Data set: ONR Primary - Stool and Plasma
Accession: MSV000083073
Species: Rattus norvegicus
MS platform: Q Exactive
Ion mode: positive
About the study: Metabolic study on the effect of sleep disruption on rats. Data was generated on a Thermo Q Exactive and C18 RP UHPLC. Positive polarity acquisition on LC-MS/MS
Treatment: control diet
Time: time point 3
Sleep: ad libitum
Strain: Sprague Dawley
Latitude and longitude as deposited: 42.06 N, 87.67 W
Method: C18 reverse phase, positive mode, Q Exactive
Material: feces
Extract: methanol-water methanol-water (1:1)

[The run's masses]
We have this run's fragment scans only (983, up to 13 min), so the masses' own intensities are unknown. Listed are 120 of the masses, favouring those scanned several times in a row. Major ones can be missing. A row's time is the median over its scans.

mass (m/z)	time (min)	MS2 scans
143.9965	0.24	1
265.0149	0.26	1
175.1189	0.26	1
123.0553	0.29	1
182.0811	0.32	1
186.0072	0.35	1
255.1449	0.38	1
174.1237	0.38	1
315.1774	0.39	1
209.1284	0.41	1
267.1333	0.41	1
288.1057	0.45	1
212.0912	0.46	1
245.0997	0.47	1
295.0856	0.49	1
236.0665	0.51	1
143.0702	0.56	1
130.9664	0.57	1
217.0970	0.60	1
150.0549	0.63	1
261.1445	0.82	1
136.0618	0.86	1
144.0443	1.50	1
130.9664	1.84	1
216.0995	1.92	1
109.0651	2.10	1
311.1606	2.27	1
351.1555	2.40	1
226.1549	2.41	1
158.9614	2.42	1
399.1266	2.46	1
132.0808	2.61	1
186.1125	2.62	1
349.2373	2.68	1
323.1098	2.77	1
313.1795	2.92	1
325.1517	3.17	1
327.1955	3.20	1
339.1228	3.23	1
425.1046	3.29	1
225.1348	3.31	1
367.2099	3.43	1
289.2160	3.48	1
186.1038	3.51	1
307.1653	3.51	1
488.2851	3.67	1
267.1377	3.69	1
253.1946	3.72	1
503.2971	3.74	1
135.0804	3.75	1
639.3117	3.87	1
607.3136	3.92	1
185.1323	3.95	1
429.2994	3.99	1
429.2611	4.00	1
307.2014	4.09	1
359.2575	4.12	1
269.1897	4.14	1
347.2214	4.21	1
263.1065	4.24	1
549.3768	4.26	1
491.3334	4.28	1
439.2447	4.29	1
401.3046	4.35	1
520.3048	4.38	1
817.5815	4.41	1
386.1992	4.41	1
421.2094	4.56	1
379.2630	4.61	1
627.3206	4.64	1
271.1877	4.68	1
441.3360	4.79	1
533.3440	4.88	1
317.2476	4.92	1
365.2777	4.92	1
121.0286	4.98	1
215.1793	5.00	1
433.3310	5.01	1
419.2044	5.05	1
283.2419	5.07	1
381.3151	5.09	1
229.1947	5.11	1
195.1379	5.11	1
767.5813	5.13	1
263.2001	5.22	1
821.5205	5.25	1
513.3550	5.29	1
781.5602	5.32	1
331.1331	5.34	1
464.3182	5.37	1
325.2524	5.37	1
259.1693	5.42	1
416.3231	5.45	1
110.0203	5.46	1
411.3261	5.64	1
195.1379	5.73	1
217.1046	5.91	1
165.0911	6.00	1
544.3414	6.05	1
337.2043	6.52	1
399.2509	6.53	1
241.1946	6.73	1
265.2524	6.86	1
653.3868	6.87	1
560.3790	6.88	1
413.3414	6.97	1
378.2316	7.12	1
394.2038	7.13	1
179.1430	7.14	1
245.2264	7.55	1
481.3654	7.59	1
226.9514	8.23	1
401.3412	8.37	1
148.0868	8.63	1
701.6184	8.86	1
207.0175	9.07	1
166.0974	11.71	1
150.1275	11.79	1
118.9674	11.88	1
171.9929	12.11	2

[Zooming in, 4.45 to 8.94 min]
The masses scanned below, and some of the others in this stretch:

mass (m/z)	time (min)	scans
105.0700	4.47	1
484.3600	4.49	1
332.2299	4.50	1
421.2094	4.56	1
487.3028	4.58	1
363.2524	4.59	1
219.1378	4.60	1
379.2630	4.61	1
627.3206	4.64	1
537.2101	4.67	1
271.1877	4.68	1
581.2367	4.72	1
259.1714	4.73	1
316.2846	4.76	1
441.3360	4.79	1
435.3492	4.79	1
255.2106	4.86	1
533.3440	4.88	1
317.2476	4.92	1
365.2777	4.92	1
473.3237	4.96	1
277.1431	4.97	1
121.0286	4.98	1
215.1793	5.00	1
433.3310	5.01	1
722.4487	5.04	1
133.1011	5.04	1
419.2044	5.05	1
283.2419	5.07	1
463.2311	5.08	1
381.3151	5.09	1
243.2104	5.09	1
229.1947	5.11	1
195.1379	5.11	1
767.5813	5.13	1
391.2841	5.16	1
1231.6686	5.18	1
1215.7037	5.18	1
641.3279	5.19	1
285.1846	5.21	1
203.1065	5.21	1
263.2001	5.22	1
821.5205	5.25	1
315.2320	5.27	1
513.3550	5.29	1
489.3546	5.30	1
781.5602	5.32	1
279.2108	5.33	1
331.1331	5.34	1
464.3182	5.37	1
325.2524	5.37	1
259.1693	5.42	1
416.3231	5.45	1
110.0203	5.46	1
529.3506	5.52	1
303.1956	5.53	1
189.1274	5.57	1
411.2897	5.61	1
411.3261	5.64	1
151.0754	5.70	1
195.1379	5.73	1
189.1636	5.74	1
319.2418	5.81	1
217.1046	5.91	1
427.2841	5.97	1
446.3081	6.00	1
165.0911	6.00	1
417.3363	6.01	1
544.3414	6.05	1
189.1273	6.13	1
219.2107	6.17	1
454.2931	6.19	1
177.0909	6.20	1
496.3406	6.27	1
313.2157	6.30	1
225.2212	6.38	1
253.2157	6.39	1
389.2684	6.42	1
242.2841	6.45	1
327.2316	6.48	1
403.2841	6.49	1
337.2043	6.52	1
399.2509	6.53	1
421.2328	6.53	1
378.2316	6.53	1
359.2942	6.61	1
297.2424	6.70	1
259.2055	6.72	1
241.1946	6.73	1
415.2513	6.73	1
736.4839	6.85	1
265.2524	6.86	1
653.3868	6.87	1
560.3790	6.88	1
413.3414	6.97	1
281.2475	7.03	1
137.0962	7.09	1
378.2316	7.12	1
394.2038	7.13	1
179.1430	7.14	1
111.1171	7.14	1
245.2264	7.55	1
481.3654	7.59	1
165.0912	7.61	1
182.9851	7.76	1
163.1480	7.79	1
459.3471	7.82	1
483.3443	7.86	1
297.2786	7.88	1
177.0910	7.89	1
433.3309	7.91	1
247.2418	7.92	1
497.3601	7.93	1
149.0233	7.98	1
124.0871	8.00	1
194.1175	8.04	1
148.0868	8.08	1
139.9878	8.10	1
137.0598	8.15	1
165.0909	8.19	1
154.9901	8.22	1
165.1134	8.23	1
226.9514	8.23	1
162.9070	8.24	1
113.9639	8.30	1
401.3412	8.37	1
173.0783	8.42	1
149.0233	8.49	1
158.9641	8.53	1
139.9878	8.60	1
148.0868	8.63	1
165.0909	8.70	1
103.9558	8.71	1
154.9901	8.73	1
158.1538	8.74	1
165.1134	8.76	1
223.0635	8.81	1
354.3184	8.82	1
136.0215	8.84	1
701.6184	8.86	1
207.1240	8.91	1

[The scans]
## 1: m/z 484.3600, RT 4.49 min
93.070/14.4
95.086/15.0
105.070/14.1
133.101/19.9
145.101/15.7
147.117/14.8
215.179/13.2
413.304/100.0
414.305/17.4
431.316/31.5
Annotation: Small ions: 147.117 C11H15+, 145.101 C11H13+, 105.070 C8H9+, 95.086 C7H11+, 93.070 C7H9+.

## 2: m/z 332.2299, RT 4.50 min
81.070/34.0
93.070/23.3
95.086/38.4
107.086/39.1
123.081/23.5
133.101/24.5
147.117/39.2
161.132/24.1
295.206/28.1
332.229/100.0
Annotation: The ion is C21H31O3+. What was isolated is the M+1 isotope of that ion. Confidence 0.95.

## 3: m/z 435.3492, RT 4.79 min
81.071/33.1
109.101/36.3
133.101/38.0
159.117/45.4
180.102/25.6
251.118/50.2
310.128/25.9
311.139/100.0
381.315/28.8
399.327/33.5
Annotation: Small ions: 159.117 C12H15+, 133.101 C10H13+, 109.101 C8H13+.

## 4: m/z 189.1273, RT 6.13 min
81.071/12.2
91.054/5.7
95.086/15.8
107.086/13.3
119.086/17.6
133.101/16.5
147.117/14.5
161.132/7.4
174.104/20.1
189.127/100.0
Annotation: The ion is C13H17O+. Confidence 0.99.
Peak assignments:
  189.127 precursor
  174.104 C12H14O+•
  161.132 C12H17+ loss of CO
  147.117 C11H15+ loss of C2H2O
  133.101 C10H13+ loss of C3H4O
  119.086 C9H11+ loss of C4H6O
  107.086 C8H11+ loss of C5H6O
  95.086 C7H11+ loss of C6H6O
  91.054 C7H7+ loss of C6H10O
  81.071 C6H9+

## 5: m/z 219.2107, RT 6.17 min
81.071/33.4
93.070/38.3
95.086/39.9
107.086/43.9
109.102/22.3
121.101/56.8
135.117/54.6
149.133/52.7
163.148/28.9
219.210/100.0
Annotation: The ion is C16H27+. Confidence 1.00.
Peak assignments:
  219.210 precursor
  163.148 C12H19+ loss of C4H8
  149.133 C11H17+ loss of C5H10
  135.117 C10H15+ loss of C6H12
  121.101 C9H13+ loss of C7H14
  109.102 C8H13+
  107.086 C8H11+
  95.086 C7H11+
  93.070 C7H9+
  81.071 C6H9+

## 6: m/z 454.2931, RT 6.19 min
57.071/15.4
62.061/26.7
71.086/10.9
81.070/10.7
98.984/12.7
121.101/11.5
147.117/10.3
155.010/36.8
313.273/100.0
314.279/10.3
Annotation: lysophosphatidylethanolamine; LPE 16:0; C21H44NO7P; [M+H]+. The spectrum gives chain length, not branching or attachment site.
Peak assignments:
  313.273 C19H37O3+
  155.010 C3H8O5P+
  147.117 C11H15+
  121.101 C9H13+
  98.984 H4O4P+
  81.070 C6H9+
  71.086 C5H11+
  62.061 C2H8NO+
  57.071 C4H9+

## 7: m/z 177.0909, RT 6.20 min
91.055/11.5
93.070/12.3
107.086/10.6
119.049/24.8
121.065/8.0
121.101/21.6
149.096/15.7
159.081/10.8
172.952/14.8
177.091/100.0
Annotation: The ion is C11H13O2+. Confidence 1.00.
Peak assignments:
  177.091 precursor
  159.081 C11H11O+ loss of H2O
  149.096 C10H13O+ loss of CO
  121.101 C9H13+ loss of C2O2
  121.065 C8H9O+ loss of C3H4O
  119.049 C8H7O+ loss of C3H6O
  107.086 C8H11+ loss of C3H2O2
  93.070 C7H9+ loss of C4H4O2
  91.055 C7H7+ loss of C4H6O2

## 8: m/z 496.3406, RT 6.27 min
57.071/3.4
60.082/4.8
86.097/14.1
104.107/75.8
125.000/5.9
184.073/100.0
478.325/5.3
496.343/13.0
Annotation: Level 3: LPC 16:0 | C24H50NO7P | [M+H]+.
Peak assignments:
  496.343 precursor
  184.073 C5H15NO4P+
  125.000 C2H6O4P+
  104.107 C5H14NO+
  86.097 C5H12N+
  60.082 C3H10N+

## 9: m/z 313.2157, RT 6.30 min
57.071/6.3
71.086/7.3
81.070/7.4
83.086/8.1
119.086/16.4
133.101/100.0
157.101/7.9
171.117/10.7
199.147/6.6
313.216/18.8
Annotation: The ion is C21H29O2+. Confidence 1.00.
Peak assignments:
  313.216 precursor
  199.147 C15H19+
  171.117 C13H15+
  157.101 C12H13+
  133.101 C10H13+
  119.086 C9H11+
  83.086 C6H11+
  81.070 C6H9+
  71.086 C5H11+
  57.071 C4H9+
Structure candidates for C21H28O2 [M+H]+, most likely first:
  CC(=O)OC1CCC2C3CCc4cc(C)ccc4C3CCC12C 0.12
  CC(=O)OC1CCC2C3CCc4c(C)cccc4C3CCC12C 0.08
  other 0.80

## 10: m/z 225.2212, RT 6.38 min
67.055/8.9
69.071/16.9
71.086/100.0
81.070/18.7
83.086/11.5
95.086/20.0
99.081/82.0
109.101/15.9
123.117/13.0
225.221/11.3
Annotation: The ion is C15H29O+. Confidence 1.00.
Peak assignments:
  225.221 precursor
  123.117 C9H15+
  109.101 C8H13+
  99.081 C6H11O+
  95.086 C7H11+
  83.086 C6H11+
  81.070 C6H9+
  71.086 C5H11+
  69.071 C5H9+
  67.055 C5H7+

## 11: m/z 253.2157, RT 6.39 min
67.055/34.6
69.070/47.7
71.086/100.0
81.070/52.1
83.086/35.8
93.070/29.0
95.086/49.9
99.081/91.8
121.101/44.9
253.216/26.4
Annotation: The ion is C16H29O2+. Confidence 1.00. Class: Fatty Acyls.
Peak assignments:
  253.216 precursor
  121.101 C9H13+
  99.081 C6H11O+
  95.086 C7H11+
  93.070 C7H9+
  83.086 C6H11+
  81.070 C6H9+
  71.086 C5H11+
  69.070 C5H9+
  67.055 C5H7+
Structure candidates for C16H30O3 [M+H-H2O]+, most likely first:
  11-Oxohexadecanoic acid, CCCCCC(=O)CCCCCCCCCC(=O)O 0.30
  other 0.70

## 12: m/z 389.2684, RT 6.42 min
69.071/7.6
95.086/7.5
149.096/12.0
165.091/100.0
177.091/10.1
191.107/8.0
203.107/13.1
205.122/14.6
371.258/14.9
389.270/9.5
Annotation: The ion is C24H37O4+. Confidence 1.00. Class: Prenol lipids.
Peak assignments:
  389.270 precursor
  371.258 C24H35O3+ loss of H2O
  205.122 C13H17O2+
  203.107 C13H15O2+
  191.107 C12H15O2+
  177.091 C11H13O2+
  165.091 C10H13O2+
  149.096 C10H13O+
  95.086 C7H11+
  69.071 C5H9+

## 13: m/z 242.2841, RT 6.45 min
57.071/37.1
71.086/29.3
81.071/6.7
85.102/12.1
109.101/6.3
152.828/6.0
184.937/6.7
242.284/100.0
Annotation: The ion is C16H36N+. Confidence 1.00. Class: Organonitrogen compounds.
Peak assignments:
  242.284 precursor
  85.102 C6H13+
  71.086 C5H11+
  57.071 C4H9+

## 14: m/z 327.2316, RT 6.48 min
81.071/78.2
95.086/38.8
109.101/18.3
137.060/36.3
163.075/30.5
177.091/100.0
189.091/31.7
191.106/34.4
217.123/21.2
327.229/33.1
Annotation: The ion is C22H31O2+. Confidence 0.99. Class: Prenol lipids.
Peak assignments:
  327.229 precursor
  217.123 C14H17O2+
  191.106 C12H15O2+
  189.091 C12H13O2+
  177.091 C11H13O2+
  163.075 C10H11O2+
  137.060 C8H9O2+
  109.101 C8H13+
  95.086 C7H11+
  81.071 C6H9+

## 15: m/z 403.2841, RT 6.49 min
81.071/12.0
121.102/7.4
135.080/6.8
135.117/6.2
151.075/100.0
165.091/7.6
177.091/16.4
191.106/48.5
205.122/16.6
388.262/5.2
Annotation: The ion is C25H39O4+. Confidence 1.00.
Peak assignments:
  205.122 C13H17O2+
  191.106 C12H15O2+
  177.091 C11H13O2+
  165.091 C10H13O2+
  151.075 C9H11O2+
  135.117 C10H15+
  135.080 C9H11O+
  121.102 C9H13+
  81.071 C6H9+

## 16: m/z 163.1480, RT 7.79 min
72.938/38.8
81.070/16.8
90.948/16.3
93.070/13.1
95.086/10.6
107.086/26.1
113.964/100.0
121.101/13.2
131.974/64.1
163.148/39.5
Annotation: The ion is C12H19+. This scan alone may not settle the call. Much of the strong signal is not assigned to this ion.

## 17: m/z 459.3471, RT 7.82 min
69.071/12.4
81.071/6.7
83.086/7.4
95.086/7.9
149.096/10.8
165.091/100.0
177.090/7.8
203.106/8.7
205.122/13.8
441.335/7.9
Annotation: Likely formula C29H46O4 ([M+H]+, ion C29H47O4+). Confidence 0.84.
Peak assignments:
  205.122 C13H17O2+
  203.106 C13H15O2+
  165.091 C10H13O2+
  149.096 C10H13O+
  95.086 C7H11+
  83.086 C6H11+
  81.071 C6H9+
  69.071 C5H9+
Structure candidates for C29H46O4 [M+H]+, most likely first:
  CC(=CCCC(C)CCCC(C)CCCC1(C)CCc2c(C)c(O)c(C)c(C)c2O1)C(=O)O (in silico) 0.09
  Cc1c(C)c2c(c(C=O)c1O)CCC(C)(C(=O)CCC(C)CCCC(C)CCCC(C)C)O2 0.07
  Cc1c(C)c2c(c(C)c1OCCCCC(=O)O)CCC(C)(C=CCC(C)CCCC(C)C)O2 0.04
  other 0.80

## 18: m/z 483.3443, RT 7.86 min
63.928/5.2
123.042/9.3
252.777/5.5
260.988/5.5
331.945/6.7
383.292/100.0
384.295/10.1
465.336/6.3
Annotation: Ranked ion formulas (unconfirmed): C29H48NaO4+, score 0.36.

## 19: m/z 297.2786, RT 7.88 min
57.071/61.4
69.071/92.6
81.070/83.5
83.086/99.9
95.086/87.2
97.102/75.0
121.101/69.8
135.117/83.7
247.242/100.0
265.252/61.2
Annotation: A weak lead: FA 18:1 methyl ester, C19H36O2, [M+H]+. Confidence 0.65.
Peak assignments:
  265.252 C18H33O+ loss of CH4O
  247.242 C18H31+
  135.117 C10H15+
  121.101 C9H13+
  97.102 C7H13+
  95.086 C7H11+
  83.086 C6H11+
  81.070 C6H9+
  69.071 C5H9+
  57.071 C4H9+

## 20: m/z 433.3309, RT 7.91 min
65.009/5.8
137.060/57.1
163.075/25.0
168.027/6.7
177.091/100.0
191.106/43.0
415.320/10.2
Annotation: Tentatively Cc1cc(O)cc2c1OC(C)(CCCC(C)CCCC(C)CCCC(C)C(=O)O)CC2 or a related isomer (C27H44O4, [M+H]+). Confidence 0.70. Class: Prenol lipids.
Peak assignments:
  191.106 C12H15O2+
  177.091 C11H13O2+
  163.075 C10H11O2+
  137.060 C8H9O2+

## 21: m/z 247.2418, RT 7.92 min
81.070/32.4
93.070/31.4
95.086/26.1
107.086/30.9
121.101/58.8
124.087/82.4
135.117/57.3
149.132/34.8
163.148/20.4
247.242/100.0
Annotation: The ion is C18H31+. Confidence 1.00.
Peak assignments:
  247.242 precursor
  163.148 C12H19+ loss of C6H12
  149.132 C11H17+ loss of C7H14
  135.117 C10H15+
  121.101 C9H13+
  107.086 C8H11+
  95.086 C7H11+
  93.070 C7H9+
  81.070 C6H9+

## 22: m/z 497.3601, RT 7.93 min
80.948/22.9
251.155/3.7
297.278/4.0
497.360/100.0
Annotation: The ion is C30H50NaO4+. Another ion of the same compound would help confirm this.

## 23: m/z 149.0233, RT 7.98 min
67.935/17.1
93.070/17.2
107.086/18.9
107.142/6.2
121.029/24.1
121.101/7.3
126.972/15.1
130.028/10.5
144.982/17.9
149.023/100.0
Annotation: Best ion formula, uncertain: C8H5O3+.

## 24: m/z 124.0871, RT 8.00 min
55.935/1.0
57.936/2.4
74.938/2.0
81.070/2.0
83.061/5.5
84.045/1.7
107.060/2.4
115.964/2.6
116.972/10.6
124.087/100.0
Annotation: The ion is C6H10N3+.

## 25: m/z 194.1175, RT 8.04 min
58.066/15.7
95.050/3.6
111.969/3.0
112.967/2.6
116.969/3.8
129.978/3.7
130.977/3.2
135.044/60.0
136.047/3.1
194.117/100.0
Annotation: [M]+ of C11H16NO2; best candidate, uncertain: (4-carboxyphenyl)methyl-trimethylazanium, C[N+](C)(C)Cc1ccc(C(=O)O)cc1. Confidence 0.57.
Peak assignments:
  194.117 precursor
  135.044 C8H7O2+ loss of C3H9N
  95.050 C6H7O+ loss of C5H9NO
  58.066 C3H8N+
Structure candidates for C11H16NO2 [M]+, most likely first:
  (4-carboxyphenyl)methyl-trimethylazanium, C[N+](C)(C)Cc1ccc(C(=O)O)cc1 0.57
  (3-carboxyphenyl)methyl-trimethylazanium, C[N+](C)(C)Cc1cccc(C(=O)O)c1 0.06
  other 0.37

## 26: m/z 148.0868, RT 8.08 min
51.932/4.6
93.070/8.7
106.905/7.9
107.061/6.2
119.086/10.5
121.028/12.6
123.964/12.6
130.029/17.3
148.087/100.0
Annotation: Best ion formula, uncertain: C8H10N3+.

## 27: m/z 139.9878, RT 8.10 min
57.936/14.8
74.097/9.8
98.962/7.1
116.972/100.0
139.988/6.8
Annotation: Reads as inorganic or metal-containing ion. Confidence 0.80.

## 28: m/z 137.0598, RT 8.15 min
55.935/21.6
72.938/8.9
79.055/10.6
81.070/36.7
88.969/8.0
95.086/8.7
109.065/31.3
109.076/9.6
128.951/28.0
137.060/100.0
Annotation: The ion is C8H9O2+.

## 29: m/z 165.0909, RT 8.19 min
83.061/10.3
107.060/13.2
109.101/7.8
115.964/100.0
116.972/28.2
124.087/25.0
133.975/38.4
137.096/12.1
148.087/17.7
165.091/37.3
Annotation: Best ion formula, uncertain: C10H13O2+. Much of the strong signal is not assigned to this ion.

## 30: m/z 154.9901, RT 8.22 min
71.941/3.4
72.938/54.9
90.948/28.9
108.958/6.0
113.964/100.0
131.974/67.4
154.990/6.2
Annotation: Reads as inorganic or metal-containing ion. Confidence 0.80.

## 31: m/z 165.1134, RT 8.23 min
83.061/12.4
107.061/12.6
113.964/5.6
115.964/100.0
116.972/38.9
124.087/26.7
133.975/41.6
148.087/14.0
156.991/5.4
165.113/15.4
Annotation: Best ion formula, uncertain: C8H13N4+. This scan alone may not settle the call. Much of the strong signal is not assigned to this ion.

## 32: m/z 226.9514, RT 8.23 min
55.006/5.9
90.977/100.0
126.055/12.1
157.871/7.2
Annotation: Reads as salt cluster ion. Confidence 0.65.

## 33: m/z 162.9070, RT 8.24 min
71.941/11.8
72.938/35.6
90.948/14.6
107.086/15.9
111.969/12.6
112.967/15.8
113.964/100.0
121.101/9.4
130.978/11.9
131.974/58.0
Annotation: Reads as inorganic or metal-containing ion. Confidence 0.80.

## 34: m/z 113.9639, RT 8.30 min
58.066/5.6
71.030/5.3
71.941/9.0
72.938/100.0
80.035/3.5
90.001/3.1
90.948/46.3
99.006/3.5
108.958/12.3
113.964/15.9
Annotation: Likely iron adduct ion: FeC2H4NO+. Confidence 0.97.

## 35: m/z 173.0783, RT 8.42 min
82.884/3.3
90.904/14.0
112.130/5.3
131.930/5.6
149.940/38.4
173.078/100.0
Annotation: Reads as inorganic or metal-containing ion. This scan alone may not settle the call. Confidence 0.78.

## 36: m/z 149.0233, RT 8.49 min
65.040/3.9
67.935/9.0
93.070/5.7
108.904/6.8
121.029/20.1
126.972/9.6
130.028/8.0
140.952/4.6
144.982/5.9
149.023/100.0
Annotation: The ion is C8H5O3+. This scan alone may not settle the call.

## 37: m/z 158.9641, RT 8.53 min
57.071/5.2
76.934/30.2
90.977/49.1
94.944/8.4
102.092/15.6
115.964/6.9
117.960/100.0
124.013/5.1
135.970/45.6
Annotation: Reads as salt cluster ion. Confidence 0.80.

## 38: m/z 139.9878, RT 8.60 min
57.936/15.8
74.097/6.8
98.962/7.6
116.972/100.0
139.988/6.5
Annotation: Reads as inorganic or metal-containing ion. Confidence 0.80.

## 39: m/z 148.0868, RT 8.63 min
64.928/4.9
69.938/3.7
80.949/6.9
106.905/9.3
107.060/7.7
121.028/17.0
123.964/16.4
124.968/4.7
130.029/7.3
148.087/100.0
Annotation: Best ion formula, uncertain: C8H10N3+.

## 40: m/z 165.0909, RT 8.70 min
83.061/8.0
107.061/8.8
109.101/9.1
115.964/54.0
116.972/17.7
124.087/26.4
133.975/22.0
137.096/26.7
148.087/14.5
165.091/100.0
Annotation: Best ion formula, uncertain: C10H13O2+.

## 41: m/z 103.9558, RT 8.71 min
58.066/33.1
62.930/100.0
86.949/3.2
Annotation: Reads as inorganic or metal-containing ion. This scan alone may not settle the call. Confidence 0.78.

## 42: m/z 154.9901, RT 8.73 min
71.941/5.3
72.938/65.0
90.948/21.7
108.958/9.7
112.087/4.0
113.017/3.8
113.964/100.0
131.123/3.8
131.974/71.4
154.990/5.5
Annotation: Reads as inorganic or metal-containing ion. Confidence 0.80.

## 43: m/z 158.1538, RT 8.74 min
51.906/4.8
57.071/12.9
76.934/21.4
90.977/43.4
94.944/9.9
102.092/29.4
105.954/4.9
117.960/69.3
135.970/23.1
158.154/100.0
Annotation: Likely formula C9H19NO ([M+H]+, ion C9H20NO+).

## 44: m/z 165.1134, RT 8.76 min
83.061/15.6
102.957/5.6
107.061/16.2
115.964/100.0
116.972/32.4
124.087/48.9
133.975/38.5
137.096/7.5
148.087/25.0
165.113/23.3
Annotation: Best ion formula, uncertain: C8H13N4+. Much of the strong signal is not assigned to this ion.

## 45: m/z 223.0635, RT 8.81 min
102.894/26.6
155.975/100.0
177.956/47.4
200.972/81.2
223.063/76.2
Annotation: Reads as metal adduct ion. Confidence 0.56.

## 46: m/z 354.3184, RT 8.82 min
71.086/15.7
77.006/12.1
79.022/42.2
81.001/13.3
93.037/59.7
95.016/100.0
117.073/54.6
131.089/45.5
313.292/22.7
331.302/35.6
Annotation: No annotation.

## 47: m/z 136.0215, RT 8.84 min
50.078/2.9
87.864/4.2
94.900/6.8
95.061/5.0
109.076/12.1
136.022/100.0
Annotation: No annotation.

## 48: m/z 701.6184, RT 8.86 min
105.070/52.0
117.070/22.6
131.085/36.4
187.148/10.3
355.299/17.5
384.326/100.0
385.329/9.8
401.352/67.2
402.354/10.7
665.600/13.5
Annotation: Tentatively CCCCCCC(O)CCCCCCCCCCC(=O)NCc1cccc(CNC(=O)CCCCCCCCCCC(O)CCCCCC)c1 or a related isomer (C44H80N2O4, [M+H]+). Confidence 0.51.
Peak assignments:
  665.600 C44H77N2O2+ loss of 2 H2O
  401.352 C26H45N2O+
  384.326 C26H42NO+
  355.299 C25H39O+
  187.148 C14H19+
  131.085 C10H11+
  117.070 C9H9+
  105.070 C8H9+

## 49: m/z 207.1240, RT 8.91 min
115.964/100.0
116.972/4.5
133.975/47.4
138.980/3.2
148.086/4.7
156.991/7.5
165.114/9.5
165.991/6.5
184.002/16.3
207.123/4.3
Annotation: The ion is C10H15N4O+. Another ion of the same compound would help confirm this. Much of the strong signal is not assigned to this ion.

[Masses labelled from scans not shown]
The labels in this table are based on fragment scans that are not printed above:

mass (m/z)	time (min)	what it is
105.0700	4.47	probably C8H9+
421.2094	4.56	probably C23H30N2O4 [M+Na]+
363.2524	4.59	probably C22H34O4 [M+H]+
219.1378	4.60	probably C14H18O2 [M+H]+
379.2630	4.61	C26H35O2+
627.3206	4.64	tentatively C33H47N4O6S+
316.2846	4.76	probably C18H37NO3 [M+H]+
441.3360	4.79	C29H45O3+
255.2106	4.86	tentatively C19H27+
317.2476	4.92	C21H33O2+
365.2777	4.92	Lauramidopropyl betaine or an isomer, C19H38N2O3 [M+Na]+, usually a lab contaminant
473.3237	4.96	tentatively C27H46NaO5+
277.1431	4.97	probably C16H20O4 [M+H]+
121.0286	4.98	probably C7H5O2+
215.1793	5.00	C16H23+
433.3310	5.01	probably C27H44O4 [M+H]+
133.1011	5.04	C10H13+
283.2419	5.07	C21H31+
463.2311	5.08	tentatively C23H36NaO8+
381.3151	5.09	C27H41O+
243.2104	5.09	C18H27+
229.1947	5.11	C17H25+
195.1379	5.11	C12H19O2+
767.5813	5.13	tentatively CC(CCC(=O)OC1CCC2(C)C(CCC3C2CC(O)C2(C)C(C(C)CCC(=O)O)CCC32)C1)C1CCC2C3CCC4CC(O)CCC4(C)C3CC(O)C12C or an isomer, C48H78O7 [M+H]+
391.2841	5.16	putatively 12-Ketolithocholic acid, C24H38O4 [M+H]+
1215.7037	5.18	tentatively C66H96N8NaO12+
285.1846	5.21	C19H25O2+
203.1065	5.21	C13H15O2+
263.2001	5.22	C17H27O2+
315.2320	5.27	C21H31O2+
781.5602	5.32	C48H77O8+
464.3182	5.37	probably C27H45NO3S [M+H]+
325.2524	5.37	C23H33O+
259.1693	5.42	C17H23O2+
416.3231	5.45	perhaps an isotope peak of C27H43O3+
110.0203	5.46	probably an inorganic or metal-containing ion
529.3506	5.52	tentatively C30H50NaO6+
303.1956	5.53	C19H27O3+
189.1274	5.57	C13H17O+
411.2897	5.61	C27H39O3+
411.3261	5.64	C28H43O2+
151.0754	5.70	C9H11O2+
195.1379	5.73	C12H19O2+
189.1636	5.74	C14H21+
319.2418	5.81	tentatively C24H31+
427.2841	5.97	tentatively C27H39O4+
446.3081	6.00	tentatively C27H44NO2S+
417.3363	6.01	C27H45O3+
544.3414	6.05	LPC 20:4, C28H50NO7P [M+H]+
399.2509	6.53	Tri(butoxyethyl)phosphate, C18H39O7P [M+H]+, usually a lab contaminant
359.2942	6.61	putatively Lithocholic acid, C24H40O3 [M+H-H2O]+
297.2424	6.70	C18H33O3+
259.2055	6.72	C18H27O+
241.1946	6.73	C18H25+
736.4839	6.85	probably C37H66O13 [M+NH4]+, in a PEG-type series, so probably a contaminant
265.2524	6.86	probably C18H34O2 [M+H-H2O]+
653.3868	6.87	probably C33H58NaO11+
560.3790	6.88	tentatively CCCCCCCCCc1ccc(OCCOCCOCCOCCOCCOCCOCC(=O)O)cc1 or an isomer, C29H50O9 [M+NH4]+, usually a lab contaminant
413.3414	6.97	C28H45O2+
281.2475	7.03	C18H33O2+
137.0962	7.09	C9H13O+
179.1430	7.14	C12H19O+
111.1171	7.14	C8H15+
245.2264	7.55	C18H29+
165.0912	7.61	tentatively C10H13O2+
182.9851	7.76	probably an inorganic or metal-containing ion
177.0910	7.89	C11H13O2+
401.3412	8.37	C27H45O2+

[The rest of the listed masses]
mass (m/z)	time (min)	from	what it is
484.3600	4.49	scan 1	unassigned
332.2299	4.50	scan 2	perhaps an isotope peak of C21H31O3+
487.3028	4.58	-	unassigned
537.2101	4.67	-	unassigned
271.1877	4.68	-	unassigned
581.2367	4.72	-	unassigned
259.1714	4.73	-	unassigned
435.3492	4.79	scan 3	unassigned
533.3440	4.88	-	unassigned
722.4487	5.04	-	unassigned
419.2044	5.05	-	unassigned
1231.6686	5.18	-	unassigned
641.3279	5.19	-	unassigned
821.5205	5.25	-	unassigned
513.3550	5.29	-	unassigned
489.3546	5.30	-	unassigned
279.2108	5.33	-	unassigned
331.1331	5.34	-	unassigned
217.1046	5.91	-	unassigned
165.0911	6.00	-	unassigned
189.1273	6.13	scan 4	C13H17O+
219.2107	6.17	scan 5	C16H27+
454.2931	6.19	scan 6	LPE 16:0, C21H44NO7P [M+H]+
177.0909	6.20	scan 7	C11H13O2+
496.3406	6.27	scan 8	LPC 16:0, C24H50NO7P [M+H]+
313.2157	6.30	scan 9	C21H29O2+
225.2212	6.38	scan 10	C15H29O+
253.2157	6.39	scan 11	C16H29O2+
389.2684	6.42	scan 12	C24H37O4+
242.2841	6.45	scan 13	C16H36N+
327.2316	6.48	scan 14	C22H31O2+
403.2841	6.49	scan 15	C25H39O4+
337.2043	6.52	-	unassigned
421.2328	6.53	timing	probably [M+Na]+ of the molecule that gives 399.2509 (Tri(butoxyethyl)phosphate), usually a lab contaminant
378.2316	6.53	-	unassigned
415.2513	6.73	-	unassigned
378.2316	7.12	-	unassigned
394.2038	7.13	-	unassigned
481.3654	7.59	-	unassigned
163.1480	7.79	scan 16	probably C12H19+ (the spectrum may be mixed)
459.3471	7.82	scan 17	probably C29H46O4 [M+H]+
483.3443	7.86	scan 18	unassigned
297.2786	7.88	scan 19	tentatively FA 18:1 methyl ester, C19H36O2 [M+H]+
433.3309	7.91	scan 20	tentatively Cc1cc(O)cc2c1OC(C)(CCCC(C)CCCC(C)CCCC(C)C(=O)O)CC2 or an isomer, C27H44O4 [M+H]+
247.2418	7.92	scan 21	C18H31+
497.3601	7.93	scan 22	probably C30H50NaO4+
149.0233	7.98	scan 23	tentatively C8H5O3+
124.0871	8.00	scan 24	probably C6H10N3+
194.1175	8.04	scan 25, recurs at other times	tentatively (4-carboxyphenyl)methyl-trimethylazanium, C11H16NO2 [M]+, usually a lab contaminant (perhaps background, or a peak's tail)
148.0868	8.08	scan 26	tentatively C8H10N3+
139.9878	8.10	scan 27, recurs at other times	probably an inorganic or metal-containing ion (perhaps background, or a peak's tail)
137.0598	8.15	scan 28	probably C8H9O2+
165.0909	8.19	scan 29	tentatively C10H13O2+ (the spectrum may be mixed)
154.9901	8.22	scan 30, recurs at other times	probably an inorganic or metal-containing ion (perhaps background, or a peak's tail)
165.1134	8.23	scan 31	tentatively C8H13N4+ (the spectrum may be mixed)
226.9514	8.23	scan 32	probably a salt cluster ion
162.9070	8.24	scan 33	probably an inorganic or metal-containing ion
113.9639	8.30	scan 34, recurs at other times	probably an iron adduct ion (perhaps background, or a peak's tail)
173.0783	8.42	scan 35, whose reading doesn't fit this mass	unassigned
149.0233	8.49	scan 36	probably C8H5O3+
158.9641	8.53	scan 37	probably a salt cluster ion
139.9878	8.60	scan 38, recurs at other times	probably an inorganic or metal-containing ion (perhaps background, or a peak's tail)
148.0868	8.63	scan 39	tentatively C8H10N3+
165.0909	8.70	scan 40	tentatively C10H13O2+
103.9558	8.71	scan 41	probably an inorganic or metal-containing ion
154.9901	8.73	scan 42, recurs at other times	probably an inorganic or metal-containing ion (perhaps background, or a peak's tail)
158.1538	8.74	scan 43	probably C9H19NO [M+H]+
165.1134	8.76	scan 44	tentatively C8H13N4+ (the spectrum may be mixed)
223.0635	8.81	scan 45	probably a metal adduct ion
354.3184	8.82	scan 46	unassigned
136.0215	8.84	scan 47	unassigned
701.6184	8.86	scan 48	tentatively CCCCCCC(O)CCCCCCCCCCC(=O)NCc1cccc(CNC(=O)CCCCCCCCCCC(O)CCCCCC)c1 or an isomer, C44H80N2O4 [M+H]+, usually a lab contaminant
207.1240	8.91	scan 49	probably C10H15N4O+ (the spectrum may be mixed)

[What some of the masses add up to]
- At 6.53 min, 2 masses probably come from one molecule, Tri(butoxyethyl)phosphate (C18H39O7P), usually a lab contaminant: 399.2509 [M+H]+ and 421.2328 [M+Na]+.